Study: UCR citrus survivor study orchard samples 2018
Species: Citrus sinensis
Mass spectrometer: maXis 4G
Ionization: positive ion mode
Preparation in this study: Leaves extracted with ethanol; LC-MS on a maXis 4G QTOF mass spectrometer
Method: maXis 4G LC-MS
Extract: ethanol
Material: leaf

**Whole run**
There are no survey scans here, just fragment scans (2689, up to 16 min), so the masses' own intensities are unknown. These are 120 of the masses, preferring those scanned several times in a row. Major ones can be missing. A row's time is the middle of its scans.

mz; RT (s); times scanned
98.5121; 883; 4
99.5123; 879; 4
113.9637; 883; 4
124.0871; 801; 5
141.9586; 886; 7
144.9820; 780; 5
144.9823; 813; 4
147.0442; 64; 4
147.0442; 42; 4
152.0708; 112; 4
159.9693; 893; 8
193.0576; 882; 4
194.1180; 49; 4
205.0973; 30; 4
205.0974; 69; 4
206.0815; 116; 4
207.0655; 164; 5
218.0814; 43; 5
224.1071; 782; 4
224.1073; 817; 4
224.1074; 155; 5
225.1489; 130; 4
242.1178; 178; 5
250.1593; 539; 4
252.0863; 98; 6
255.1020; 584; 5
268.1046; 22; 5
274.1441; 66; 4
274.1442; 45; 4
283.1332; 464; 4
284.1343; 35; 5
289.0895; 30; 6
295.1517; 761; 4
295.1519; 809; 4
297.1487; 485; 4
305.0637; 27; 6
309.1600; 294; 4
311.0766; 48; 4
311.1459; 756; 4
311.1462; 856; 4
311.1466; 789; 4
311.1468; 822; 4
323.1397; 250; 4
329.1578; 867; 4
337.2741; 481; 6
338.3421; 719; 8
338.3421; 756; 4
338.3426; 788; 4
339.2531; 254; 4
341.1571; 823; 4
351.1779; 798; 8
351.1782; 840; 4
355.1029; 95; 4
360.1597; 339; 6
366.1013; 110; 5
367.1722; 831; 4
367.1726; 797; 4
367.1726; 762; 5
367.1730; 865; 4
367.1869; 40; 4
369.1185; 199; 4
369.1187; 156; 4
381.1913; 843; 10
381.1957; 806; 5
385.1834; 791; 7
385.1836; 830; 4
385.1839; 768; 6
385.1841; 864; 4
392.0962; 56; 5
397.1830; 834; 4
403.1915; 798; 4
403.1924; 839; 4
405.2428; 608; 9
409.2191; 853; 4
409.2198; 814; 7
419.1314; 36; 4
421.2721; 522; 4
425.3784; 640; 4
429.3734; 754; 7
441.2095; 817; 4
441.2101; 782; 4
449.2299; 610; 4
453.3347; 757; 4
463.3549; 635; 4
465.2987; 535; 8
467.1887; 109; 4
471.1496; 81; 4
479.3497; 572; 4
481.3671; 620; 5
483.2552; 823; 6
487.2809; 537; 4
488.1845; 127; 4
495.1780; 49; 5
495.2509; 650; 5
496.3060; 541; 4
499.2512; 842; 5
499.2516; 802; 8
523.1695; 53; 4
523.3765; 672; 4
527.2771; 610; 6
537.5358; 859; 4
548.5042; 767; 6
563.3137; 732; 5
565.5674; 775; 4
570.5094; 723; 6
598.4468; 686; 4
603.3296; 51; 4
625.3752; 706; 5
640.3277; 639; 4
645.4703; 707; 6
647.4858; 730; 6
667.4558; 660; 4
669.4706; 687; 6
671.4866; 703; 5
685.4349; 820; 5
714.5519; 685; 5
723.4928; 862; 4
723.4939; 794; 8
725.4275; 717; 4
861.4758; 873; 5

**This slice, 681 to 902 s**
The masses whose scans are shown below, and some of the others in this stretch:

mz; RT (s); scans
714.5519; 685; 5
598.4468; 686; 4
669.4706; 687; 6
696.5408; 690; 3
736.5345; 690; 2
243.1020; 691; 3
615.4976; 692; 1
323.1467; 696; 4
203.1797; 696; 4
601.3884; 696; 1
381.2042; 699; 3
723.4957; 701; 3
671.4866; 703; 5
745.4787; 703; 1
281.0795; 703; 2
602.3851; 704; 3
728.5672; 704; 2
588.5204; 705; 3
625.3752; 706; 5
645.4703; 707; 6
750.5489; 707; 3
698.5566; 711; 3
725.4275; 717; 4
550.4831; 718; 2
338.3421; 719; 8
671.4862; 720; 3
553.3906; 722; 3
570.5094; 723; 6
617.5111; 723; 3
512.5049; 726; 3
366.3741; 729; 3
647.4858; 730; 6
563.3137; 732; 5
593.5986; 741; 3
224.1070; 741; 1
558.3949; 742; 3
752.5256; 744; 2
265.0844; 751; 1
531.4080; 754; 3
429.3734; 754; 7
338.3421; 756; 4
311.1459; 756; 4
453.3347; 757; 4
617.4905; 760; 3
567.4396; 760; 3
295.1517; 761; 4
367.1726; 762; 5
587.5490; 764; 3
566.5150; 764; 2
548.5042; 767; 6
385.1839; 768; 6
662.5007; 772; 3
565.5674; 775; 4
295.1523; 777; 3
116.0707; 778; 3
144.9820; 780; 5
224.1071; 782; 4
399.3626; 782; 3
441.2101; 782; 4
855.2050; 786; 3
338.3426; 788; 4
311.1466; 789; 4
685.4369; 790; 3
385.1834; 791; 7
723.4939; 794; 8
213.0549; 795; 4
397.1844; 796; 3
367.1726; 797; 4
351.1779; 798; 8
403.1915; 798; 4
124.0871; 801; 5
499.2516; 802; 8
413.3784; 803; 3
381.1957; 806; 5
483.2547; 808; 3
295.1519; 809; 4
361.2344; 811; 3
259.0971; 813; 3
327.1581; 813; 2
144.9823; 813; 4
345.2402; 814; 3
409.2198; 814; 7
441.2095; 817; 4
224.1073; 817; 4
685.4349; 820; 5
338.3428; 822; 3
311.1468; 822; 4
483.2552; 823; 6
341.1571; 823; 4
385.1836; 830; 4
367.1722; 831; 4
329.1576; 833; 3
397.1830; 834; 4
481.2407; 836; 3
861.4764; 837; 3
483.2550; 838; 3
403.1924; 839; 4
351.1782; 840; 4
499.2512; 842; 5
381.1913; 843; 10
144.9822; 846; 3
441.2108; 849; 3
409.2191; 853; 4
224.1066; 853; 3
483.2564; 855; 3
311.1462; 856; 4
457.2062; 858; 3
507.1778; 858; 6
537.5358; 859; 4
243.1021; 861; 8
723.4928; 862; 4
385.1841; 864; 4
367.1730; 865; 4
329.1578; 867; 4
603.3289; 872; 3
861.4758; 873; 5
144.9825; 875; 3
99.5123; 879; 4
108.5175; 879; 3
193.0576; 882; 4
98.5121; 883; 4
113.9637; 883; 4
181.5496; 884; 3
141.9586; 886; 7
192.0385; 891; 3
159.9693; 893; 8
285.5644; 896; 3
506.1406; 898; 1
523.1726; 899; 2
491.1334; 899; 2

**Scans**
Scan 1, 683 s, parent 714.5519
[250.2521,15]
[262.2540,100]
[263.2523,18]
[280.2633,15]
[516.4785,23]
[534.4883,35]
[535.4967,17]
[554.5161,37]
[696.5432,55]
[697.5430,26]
Tentatively the lipid HexCer 34:2;O3 (C40H75NO9, [M+H]+).
Peak assignments: m/z 250.2521 C17H32N+; m/z 262.2540 C18H32N+; m/z 280.2633 C18H34NO+; m/z 516.4785 C34H62NO2+ loss of C6H14O7; m/z 534.4883 C34H64NO3+ loss of C6H12O6; m/z 554.5161 C34H68NO4+ loss of C6H8O5; m/z 696.5432 C40H74NO8+ loss of H2O

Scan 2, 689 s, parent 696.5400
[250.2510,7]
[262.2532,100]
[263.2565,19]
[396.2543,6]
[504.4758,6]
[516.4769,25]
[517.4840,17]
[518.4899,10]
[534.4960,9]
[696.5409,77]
Elutes with scan 1, and the two masses fit one molecule, C40H75NO9, as [M+H]+ there and [M+H-H2O]+ here. The ion is then C40H74NO8+.
Peak assignments: m/z 262.2532 C18H32N+; m/z 504.4758 C33H62NO2+ loss of C7H12O6; m/z 516.4769 C34H62NO2+ loss of C6H12O6; m/z 517.4840 C31H65O5+ loss of C9H9NO3; m/z 696.5409 precursor

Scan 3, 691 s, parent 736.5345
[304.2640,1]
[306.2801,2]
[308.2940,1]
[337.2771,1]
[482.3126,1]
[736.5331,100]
Elutes with scan 1, and the two masses fit one molecule, C40H75NO9, as [M+H]+ there and [M+Na]+ here. The ion is then C40H75NNaO9+.
Peak assignments: m/z 304.2640 C20H34NO+; m/z 306.2801 C20H36NO+; m/z 337.2771 C24H35N+•; m/z 482.3126 C26H44NO7+; m/z 736.5331 precursor

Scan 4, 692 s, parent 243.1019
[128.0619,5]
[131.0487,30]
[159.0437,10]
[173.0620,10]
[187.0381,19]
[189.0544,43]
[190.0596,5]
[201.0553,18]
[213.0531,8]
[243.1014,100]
Ion formula C15H15O3+; adduct and structure open. A better scan would help confirm this.
Peak assignments: m/z 128.0619 C10H8+•; m/z 131.0487 C9H7O+ loss of C6H8O2; m/z 159.0437 C10H7O2+ loss of C5H8O; m/z 189.0544 C11H9O3+ loss of C4H6; m/z 201.0553 C12H9O3+ loss of C3H6; m/z 243.1014 precursor
Possible structures (probability): 0.19 Auraptenol, C=C(C)C(O)Cc1c(OC)ccc2ccc(=O)oc12 as [M+H-H2O]+; 0.05 Micromarin F, COc1ccc2ccc(=O)oc2c1CC=C(C)CO as [M+H-H2O]+; 0.04 7-methoxy-8-[(1Z,3E)-penta-1,3-dienyl]chromen-2-one, CC=CC=Cc1c(OC)ccc2ccc(=O)oc12 as [M+H]+; 0.72 not listed

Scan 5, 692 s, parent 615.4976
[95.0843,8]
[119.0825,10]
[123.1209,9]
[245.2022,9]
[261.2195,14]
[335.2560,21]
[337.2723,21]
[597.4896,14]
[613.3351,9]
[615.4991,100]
Ion formula C39H67O5+; adduct and structure open.

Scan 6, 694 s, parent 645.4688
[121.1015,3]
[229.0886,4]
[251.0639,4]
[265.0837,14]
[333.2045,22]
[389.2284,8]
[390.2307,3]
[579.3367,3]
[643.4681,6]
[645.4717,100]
Ion formula probably C37H66NaO7+. A better scan would help confirm this.
Peak assignments: m/z 121.1015 C9H13+; m/z 333.2045 C18H30NaO4+; m/z 645.4717 precursor
Possible structures for C37H66O7 [M+Na]+ (probability): 0.08 Bullatacin, CCCCCCCCCCC(O)C1CCC(C2CCC(C(O)CCCCCCCCCCC(O)CC3=CC(C)OC3=O)O2)O1; 0.06 Bullatacinone, CCCCCCCCCCC(O)C1CCC(C2CCC(C(O)CCCCCCCCCCC3CC(CC(C)=O)C(=O)O3)O2)O1; 0.86 not listed

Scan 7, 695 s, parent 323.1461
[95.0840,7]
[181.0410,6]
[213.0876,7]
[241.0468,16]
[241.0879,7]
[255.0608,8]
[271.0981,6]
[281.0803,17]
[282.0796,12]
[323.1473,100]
Ion formula probably C15H24NaO6+. This spectrum alone may not be enough to confirm it.

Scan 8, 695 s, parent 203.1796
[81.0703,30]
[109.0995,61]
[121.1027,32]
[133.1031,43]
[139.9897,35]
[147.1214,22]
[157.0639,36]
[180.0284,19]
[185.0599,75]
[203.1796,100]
Ion formula probably C15H23+. Some main peaks are unassigned, so the spectrum may be mixed.

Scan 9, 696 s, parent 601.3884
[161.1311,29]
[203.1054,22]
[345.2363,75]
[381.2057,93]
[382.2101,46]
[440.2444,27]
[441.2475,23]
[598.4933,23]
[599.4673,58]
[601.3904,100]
Unknown.

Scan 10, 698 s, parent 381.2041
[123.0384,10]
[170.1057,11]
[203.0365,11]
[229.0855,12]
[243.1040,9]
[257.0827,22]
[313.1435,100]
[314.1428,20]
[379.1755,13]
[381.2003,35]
Ion formula probably C22H30NaO4+.

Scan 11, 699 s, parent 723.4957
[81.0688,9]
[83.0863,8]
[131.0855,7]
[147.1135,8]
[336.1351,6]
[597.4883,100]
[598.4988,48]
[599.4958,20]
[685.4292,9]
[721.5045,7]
Likely formula C41H71O8P ([M+H]+, ion C41H72O8P+).
Peak assignments: m/z 83.0863 C6H11+; m/z 131.0855 C10H11+; m/z 598.4988 C39H66O4+•
Possible structures for C41H71O8P [M+H]+ (probability): 0.10 CCC=CCC=CCC=CCC=CCCCCCCCCC(=O)OC(COC(=O)CCCCCCCC=CCCCC)COP(=O)(O)OCC; 0.09 CCC=CCC=CCC=CCCCCCCCCCC(=O)OC(COC(=O)CCCCCCCC=CCC=CCCC)COP(=O)(O)OCC; 0.09 CCC=CCC=CCC=CCCCCCCCC(=O)OC(COC(=O)CCCCCCCC=CCC=CCCCCC)COP(=O)(O)OCC; 0.06 CCC=CCC=CCC=CCCCCCC(=O)OC(COC(=O)CCCCCCCCCC=CCC=CCCCCC)COP(=O)(O)OCC; 0.04 CCC=CCC=CCC=CCC=CCCCCCCC(=O)OC(COC(=O)CCCCCCCC=CCCCCCC)COP(=O)(O)OCC; 0.62 not listed

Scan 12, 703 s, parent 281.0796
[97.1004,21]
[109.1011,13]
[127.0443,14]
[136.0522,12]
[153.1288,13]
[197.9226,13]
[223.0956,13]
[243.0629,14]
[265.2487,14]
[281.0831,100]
Low-mass fragments fit 109.1011 C8H13+.

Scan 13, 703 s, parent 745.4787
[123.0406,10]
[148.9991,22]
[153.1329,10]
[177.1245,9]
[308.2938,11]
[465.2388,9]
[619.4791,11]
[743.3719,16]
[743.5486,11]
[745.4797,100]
Appears at about the same time as scan 11, and the two masses fit one molecule, C41H71O8P, as [M+H]+ there and [M+Na]+ here. The ion is then C41H71NaO8P+.

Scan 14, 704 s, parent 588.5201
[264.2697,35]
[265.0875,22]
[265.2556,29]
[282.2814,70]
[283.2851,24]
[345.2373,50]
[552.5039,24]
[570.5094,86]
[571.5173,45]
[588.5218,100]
Ion formula probably C34H70NO6+.

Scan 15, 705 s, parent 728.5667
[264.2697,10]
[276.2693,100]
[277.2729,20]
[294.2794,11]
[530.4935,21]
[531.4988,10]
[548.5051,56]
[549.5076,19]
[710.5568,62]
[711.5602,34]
Lipid HexCer 35:2;O3 (C41H77NO9, [M+H]+); chains and positions are not fixed.
Peak assignments: m/z 264.2697 C18H34N+; m/z 276.2693 C19H34N+; m/z 294.2794 C19H36NO+; m/z 530.4935 C35H64NO2+ loss of C6H14O7; m/z 548.5051 C35H66NO3+ loss of C6H12O6; m/z 710.5568 C41H76NO8+ loss of H2O

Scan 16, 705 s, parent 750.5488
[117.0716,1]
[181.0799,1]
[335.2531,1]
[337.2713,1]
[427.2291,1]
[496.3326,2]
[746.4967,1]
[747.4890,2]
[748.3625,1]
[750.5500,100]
Elutes with scan 15, and together they fit one molecule, C41H77NO9, as [M+H]+ there and [M+Na]+ here. That would make the ion C41H77NNaO9+.

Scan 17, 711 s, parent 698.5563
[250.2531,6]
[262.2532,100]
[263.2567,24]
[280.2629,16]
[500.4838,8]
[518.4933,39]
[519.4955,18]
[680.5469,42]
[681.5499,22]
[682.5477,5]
Likely formula C40H75NO8 ([M+H]+, ion C40H76NO8+). Likely class: Sphingolipids.
Peak assignments: m/z 250.2531 C17H32N+; m/z 262.2532 C18H32N+; m/z 280.2629 C18H34NO+; m/z 500.4838 C34H62NO+ loss of C6H14O7; m/z 518.4933 C34H64NO2+ loss of C6H12O6; m/z 680.5469 C40H74NO7+ loss of H2O

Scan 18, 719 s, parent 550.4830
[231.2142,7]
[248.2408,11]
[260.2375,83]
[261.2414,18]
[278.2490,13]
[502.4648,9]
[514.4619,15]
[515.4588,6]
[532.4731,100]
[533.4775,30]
Likely formula C34H63NO4 ([M+H]+, ion C34H64NO4+). Likely class: Fatty Acyls.
Peak assignments: m/z 260.2375 C18H30N+; m/z 278.2490 C18H32NO+; m/z 514.4619 C34H60NO2+ loss of 2 H2O; m/z 532.4731 C34H62NO3+ loss of H2O

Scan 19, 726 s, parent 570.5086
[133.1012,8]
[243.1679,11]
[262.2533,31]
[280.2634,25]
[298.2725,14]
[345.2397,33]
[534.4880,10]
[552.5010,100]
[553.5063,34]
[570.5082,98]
Likely formula C34H67NO5 ([M+H]+, ion C34H68NO5+).
Peak assignments: m/z 133.1012 C10H13+; m/z 262.2533 C18H32N+; m/z 280.2634 C18H34NO+; m/z 534.4880 C34H64NO3+ loss of 2 H2O; m/z 552.5010 C34H66NO4+ loss of H2O; m/z 570.5082 precursor

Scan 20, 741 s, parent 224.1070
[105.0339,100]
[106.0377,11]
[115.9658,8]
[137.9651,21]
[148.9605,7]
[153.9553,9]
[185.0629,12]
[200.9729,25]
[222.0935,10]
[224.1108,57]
Candidate ion formulas, none certain: C15H14NO+ 0.14.

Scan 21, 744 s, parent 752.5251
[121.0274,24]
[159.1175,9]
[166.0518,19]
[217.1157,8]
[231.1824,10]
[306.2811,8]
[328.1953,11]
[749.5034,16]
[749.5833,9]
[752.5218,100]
Low-mass fragments fit 159.1175 C12H15+.

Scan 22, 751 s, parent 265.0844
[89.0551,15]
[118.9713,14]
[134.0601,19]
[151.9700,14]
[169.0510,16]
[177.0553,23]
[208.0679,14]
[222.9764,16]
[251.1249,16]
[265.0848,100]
Ion formula C15H14NaO3+; adduct and structure open. Another ion of the same compound would help confirm this.

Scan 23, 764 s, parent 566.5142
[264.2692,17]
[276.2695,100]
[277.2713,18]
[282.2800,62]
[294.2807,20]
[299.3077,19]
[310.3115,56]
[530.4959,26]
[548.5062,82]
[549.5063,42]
Likely formula C35H67NO4 ([M+H]+, ion C35H68NO4+).
Peak assignments: m/z 264.2692 C18H34N+; m/z 276.2695 C19H34N+; m/z 282.2800 C18H36NO+; m/z 294.2807 C19H36NO+; m/z 310.3115 C20H40NO+; m/z 530.4959 C35H64NO2+ loss of 2 H2O; m/z 548.5062 C35H66NO3+ loss of H2O

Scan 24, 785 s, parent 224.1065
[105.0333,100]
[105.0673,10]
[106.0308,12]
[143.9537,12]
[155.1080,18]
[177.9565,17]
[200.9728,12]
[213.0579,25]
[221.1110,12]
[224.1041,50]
Ion formula probably C15H14NO+. A better scan would help confirm this.

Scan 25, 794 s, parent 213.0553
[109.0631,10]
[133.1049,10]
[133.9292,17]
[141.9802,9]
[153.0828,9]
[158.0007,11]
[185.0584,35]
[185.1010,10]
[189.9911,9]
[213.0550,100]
Ion formula probably C13H9O3+. A better scan would help confirm this.

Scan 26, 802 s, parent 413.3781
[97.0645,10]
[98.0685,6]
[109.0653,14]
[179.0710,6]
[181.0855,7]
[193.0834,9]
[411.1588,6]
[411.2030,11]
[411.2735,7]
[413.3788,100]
Ion formula C29H49O+; adduct and structure open.

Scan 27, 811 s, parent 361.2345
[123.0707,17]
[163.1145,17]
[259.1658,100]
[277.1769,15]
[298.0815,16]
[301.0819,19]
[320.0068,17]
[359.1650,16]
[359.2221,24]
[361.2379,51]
No confident match or formula.

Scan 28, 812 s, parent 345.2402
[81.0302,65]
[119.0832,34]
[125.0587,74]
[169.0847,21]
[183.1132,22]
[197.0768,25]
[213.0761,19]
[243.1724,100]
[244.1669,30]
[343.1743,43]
No annotation.

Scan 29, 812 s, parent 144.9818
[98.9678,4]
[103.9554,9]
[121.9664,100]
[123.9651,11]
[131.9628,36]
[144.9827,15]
Reads as inorganic or metal-containing ion.

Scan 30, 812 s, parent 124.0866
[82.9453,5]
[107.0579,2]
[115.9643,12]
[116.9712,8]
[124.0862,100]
Ion formula probably C6H10N3+. A better scan would help confirm this.

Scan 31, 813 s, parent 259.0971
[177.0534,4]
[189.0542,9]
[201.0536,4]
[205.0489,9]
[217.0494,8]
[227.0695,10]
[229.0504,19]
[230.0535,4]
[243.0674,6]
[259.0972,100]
Likely formula C15H14O4 ([M+H]+, ion C15H15O4+).
Peak assignments: m/z 189.0542 C11H9O3+ loss of C4H6O; m/z 205.0489 C11H9O4+ loss of C4H6; m/z 217.0494 C12H9O4+ loss of C3H6; m/z 227.0695 C14H11O3+ loss of CH4O; m/z 229.0504 C13H9O4+ loss of C2H6; m/z 259.0972 precursor
Possible structures for C15H14O4 [M+H]+ (probability): 0.24 Xanthoxyletin, COc1c2c(cc3oc(=O)ccc13)OC(C)(C)C=C2; 0.07 5-Methoxyseselin, COc1cc2c(c3oc(=O)ccc13)C=CC(C)(C)O2; 0.69 not listed

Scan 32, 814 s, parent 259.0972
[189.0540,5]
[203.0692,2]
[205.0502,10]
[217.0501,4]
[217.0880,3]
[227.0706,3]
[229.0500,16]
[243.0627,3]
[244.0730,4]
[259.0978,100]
Likely formula C15H14O4 ([M+H]+, ion C15H15O4+).
Peak assignments: m/z 189.0540 C11H9O3+ loss of C4H6O; m/z 205.0502 C11H9O4+ loss of C4H6; m/z 217.0501 C12H9O4+ loss of C3H6; m/z 227.0706 C14H11O3+ loss of CH4O; m/z 229.0500 C13H9O4+ loss of C2H6; m/z 244.0730 C14H12O4+•; m/z 259.0978 precursor
Possible structures for C15H14O4 [M+H]+ (probability): 0.24 Xanthoxyletin, COc1c2c(cc3oc(=O)ccc13)OC(C)(C)C=C2; 0.07 5-Methoxyseselin, COc1cc2c(c3oc(=O)ccc13)C=CC(C)(C)O2; 0.69 not listed

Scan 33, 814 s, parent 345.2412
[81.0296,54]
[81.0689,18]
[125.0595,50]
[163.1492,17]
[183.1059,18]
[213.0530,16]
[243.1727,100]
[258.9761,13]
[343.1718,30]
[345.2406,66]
Ion formula probably C20H34NaO3+. A better scan would help confirm this.

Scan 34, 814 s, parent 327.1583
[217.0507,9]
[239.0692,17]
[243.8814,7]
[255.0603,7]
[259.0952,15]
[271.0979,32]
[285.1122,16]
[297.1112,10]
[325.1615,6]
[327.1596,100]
Ion formula C20H23O4+; adduct and structure open. A better scan would help confirm this.

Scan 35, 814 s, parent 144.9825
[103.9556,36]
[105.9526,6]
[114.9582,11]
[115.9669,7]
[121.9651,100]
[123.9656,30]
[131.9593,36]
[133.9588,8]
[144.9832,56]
Reads as inorganic or metal-containing ion.

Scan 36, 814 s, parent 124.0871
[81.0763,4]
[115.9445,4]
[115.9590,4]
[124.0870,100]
Ion formula probably C6H10N3+.

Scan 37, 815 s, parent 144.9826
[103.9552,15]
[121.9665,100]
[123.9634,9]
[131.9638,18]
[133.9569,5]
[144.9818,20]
Reads as inorganic or metal-containing ion.

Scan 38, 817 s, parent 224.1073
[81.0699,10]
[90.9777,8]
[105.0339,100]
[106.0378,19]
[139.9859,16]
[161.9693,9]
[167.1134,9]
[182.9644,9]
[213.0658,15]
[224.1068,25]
Ion formula probably C15H14NO+.
Peak assignments: m/z 81.0699 C6H9+ loss of C9H5NO; m/z 105.0339 C7H5O+ loss of C8H9N; m/z 224.1068 precursor

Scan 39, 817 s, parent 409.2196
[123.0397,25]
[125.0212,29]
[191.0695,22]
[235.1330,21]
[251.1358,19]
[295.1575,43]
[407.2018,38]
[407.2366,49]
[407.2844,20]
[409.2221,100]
Ion formula probably C20H34NaO7+. This spectrum alone may not be enough to confirm it.

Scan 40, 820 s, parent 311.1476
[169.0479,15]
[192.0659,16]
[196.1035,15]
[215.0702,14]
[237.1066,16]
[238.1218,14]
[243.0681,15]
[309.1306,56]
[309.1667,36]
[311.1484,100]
Ion formula probably C14H24NaO6+. A better scan would help confirm this.

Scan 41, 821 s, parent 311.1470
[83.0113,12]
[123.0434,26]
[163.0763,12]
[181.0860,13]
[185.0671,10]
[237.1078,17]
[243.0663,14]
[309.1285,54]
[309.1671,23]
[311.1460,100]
Ion formula probably C14H24NaO6+. A better scan would help confirm this.

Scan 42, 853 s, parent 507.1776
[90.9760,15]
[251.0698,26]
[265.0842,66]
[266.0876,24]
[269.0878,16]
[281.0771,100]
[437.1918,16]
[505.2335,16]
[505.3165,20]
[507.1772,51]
No annotation.

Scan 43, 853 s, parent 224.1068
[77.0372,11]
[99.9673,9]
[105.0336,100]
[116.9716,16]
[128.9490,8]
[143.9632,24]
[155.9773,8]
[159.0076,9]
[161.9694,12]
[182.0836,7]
Candidate ion formulas, none certain: C15H14NO+ 0.15.

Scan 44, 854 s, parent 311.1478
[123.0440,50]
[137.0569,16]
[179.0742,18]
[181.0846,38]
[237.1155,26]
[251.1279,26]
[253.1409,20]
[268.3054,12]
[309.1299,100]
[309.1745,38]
Low-mass fragments fit 123.0440 C7H7O2+.

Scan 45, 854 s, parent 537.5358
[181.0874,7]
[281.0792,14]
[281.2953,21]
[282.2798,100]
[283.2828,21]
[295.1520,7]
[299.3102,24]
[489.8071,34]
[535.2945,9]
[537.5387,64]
Likely formula C34H68N2O2 ([M+H]+, ion C34H69N2O2+).
Peak assignments: m/z 281.2953 C18H37N2+; m/z 282.2798 C18H36NO+; m/z 537.5387 precursor
Possible structures for C34H68N2O2 [M+H]+ (probability): 0.38 N-[2-(hexadecanoylamino)ethyl]hexadecanamide, CCCCCCCCCCCCCCCC(=O)NCCNC(=O)CCCCCCCCCCCCCCC; 0.05 2-hexyl-N-[2-(2-hexyldecanoylamino)ethyl]decanamide, CCCCCCCCC(CCCCCC)C(=O)NCCNC(=O)C(CCCCCC)CCCCCCCC; 0.57 not listed

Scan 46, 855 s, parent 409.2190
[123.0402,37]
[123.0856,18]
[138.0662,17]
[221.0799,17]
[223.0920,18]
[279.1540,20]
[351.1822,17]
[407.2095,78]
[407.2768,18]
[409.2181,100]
Low-mass fragments fit 138.0662 C6H8N3O+.

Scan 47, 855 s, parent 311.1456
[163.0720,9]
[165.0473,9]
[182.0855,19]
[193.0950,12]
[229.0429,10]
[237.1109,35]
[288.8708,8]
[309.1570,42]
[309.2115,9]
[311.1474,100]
Ion formula probably C14H24NaO6+. A better scan would help confirm this.

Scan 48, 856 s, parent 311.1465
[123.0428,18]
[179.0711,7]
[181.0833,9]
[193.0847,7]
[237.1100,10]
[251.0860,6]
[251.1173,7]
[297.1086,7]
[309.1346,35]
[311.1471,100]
Ion formula probably C14H24NaO6+. A better scan would help confirm this.

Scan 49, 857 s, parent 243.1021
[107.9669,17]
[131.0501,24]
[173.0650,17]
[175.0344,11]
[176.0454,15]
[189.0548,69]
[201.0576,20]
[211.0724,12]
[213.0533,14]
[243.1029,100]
Ion formula C15H15O3+; adduct and structure open.

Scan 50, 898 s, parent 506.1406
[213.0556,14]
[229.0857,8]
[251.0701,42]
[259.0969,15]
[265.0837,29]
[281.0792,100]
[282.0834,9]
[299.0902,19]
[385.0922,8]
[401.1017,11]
Candidate ion formulas, none certain: C18H30NNaO12P+ 0.16.

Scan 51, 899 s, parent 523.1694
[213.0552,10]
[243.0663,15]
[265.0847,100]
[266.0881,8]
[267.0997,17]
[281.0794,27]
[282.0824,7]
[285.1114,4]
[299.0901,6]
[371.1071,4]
Candidate ion formulas, none certain: C25H28N2NaO9+ 0.16.

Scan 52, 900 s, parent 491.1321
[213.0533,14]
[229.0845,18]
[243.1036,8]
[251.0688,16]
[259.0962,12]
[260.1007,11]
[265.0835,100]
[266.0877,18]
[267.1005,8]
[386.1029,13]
Ion formula probably C25H24NaO9+.
Peak assignments: m/z 213.0533 C11H10NaO3+; m/z 229.0845 C12H14NaO3+; m/z 251.0688 C14H12NaO3+; m/z 259.0962 C15H15O4+; m/z 265.0835 C15H14NaO3+; m/z 267.1005 C15H16NaO3+

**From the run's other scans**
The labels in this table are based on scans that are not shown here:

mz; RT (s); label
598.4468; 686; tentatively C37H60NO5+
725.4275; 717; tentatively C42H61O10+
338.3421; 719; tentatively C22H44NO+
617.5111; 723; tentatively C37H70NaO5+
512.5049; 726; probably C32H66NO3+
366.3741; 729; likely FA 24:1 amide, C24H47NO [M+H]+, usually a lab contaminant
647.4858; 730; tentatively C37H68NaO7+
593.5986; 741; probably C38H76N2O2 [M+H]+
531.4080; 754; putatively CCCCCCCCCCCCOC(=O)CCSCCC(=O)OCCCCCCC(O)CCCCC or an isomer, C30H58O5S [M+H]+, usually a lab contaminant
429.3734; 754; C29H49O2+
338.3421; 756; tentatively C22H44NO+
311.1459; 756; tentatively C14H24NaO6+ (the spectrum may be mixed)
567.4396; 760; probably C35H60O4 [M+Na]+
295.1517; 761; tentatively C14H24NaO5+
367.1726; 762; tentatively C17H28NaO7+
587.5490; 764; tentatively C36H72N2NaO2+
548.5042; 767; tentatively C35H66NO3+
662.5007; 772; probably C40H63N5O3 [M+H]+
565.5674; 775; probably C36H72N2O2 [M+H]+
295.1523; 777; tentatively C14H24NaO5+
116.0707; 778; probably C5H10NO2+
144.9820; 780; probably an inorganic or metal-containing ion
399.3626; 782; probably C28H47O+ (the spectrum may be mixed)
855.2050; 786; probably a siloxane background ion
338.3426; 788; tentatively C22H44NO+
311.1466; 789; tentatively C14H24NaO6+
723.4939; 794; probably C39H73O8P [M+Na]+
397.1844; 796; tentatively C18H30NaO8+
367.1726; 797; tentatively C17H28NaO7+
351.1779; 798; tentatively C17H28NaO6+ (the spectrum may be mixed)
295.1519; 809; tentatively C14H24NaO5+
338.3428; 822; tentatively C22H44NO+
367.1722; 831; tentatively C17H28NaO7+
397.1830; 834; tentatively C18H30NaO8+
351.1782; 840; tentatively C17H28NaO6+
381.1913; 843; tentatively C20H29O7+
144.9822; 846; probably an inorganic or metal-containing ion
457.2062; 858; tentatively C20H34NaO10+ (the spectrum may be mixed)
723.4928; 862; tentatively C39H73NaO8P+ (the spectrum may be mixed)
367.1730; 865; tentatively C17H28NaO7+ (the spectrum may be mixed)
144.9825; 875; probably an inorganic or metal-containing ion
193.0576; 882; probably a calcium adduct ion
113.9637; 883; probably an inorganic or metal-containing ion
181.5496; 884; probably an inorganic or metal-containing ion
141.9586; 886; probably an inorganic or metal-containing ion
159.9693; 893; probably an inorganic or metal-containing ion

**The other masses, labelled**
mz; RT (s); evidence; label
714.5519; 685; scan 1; tentatively HexCer 34:2;O3, C40H75NO9 [M+H]+
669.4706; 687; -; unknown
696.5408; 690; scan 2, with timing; probably [M+H-H2O]+ of the molecule that gives 714.5519 (tentatively HexCer 34:2;O3)
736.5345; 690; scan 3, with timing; probably [M+Na]+ of the molecule that gives 714.5519 (tentatively HexCer 34:2;O3)
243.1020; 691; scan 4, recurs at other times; probably C15H15O3+ (perhaps background, or a peak's tail)
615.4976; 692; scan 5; probably C39H67O5+
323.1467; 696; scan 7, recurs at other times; tentatively C15H24NaO6+ (perhaps background, or a peak's tail)
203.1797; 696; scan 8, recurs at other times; tentatively C15H23+ (the spectrum may be mixed) (perhaps background, or a peak's tail)
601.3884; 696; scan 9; unknown
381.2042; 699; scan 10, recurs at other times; tentatively C22H30NaO4+ (perhaps background, or a peak's tail)
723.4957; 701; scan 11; probably C41H71O8P [M+H]+
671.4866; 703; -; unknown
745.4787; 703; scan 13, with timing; probably [M+Na]+ of the molecule that gives 723.4957 (C41H71O8P)
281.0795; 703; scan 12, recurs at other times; unknown (perhaps background, or a peak's tail)
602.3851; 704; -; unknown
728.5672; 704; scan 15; HexCer 35:2;O3, C41H77NO9 [M+H]+
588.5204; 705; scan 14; tentatively C34H70NO6+
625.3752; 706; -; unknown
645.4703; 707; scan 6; tentatively C37H66NaO7+
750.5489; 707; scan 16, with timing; probably [M+Na]+ of the molecule that gives 728.5672 (HexCer 35:2;O3)
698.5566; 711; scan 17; probably C40H75NO8 [M+H]+
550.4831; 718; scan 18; probably C34H63NO4 [M+H]+
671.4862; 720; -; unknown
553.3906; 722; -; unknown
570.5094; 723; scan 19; probably C34H67NO5 [M+H]+
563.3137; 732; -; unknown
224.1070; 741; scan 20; unknown
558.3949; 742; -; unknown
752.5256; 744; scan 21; unknown
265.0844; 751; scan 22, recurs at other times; probably C15H14NaO3+ (perhaps background, or a peak's tail)
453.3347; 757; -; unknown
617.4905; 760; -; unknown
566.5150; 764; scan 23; probably C35H67NO4 [M+H]+
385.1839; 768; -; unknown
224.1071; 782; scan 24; tentatively C15H14NO+
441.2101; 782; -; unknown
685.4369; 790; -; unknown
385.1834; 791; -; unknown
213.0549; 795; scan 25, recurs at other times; tentatively C13H9O3+ (perhaps background, or a peak's tail)
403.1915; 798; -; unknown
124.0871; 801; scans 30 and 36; tentatively C6H10N3+
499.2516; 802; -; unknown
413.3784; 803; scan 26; probably C29H49O+
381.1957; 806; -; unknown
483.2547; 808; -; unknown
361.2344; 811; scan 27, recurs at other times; unknown (perhaps background, or a peak's tail)
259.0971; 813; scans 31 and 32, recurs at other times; probably C15H14O4 [M+H]+ (perhaps background, or a peak's tail)
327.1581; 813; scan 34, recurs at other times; probably C20H23O4+ (perhaps background, or a peak's tail)
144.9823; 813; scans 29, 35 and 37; probably an inorganic or metal-containing ion
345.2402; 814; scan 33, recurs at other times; tentatively C20H34NaO3+ (perhaps background, or a peak's tail)
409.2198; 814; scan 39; tentatively C20H34NaO7+
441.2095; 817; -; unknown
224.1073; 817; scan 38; tentatively C15H14NO+
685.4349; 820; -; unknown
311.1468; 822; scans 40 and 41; tentatively C14H24NaO6+
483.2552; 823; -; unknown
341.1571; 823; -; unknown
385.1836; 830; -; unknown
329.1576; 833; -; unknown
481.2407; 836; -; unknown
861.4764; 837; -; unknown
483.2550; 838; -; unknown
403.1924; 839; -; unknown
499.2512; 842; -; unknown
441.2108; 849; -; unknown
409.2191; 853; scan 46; unknown
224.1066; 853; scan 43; unknown
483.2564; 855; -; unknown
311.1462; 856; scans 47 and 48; tentatively C14H24NaO6+
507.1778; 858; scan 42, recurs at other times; unknown (perhaps background, or a peak's tail)
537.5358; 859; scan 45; probably C34H68N2O2 [M+H]+
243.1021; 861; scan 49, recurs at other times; probably C15H15O3+ (perhaps background, or a peak's tail)
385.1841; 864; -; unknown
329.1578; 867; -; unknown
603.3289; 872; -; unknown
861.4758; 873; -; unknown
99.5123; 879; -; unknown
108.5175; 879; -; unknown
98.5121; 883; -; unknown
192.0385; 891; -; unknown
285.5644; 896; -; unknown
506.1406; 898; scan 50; unknown
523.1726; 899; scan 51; unknown
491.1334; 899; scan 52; tentatively C25H24NaO9+

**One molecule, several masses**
- At 685 s, 3 masses probably come from one molecule, tentatively HexCer 34:2;O3 (C40H75NO9): 714.5519 [M+H]+, 736.5345 [M+Na]+ and 696.5408 [M+H-H2O]+.
- At 701 s, 2 masses probably come from one molecule, C41H71O8P: 723.4957 [M+H]+ and 745.4787 [M+Na]+.
- At 704 s, 2 masses probably come from one molecule, HexCer 35:2;O3 (C41H77NO9): 728.5672 [M+H]+ and 750.5489 [M+Na]+.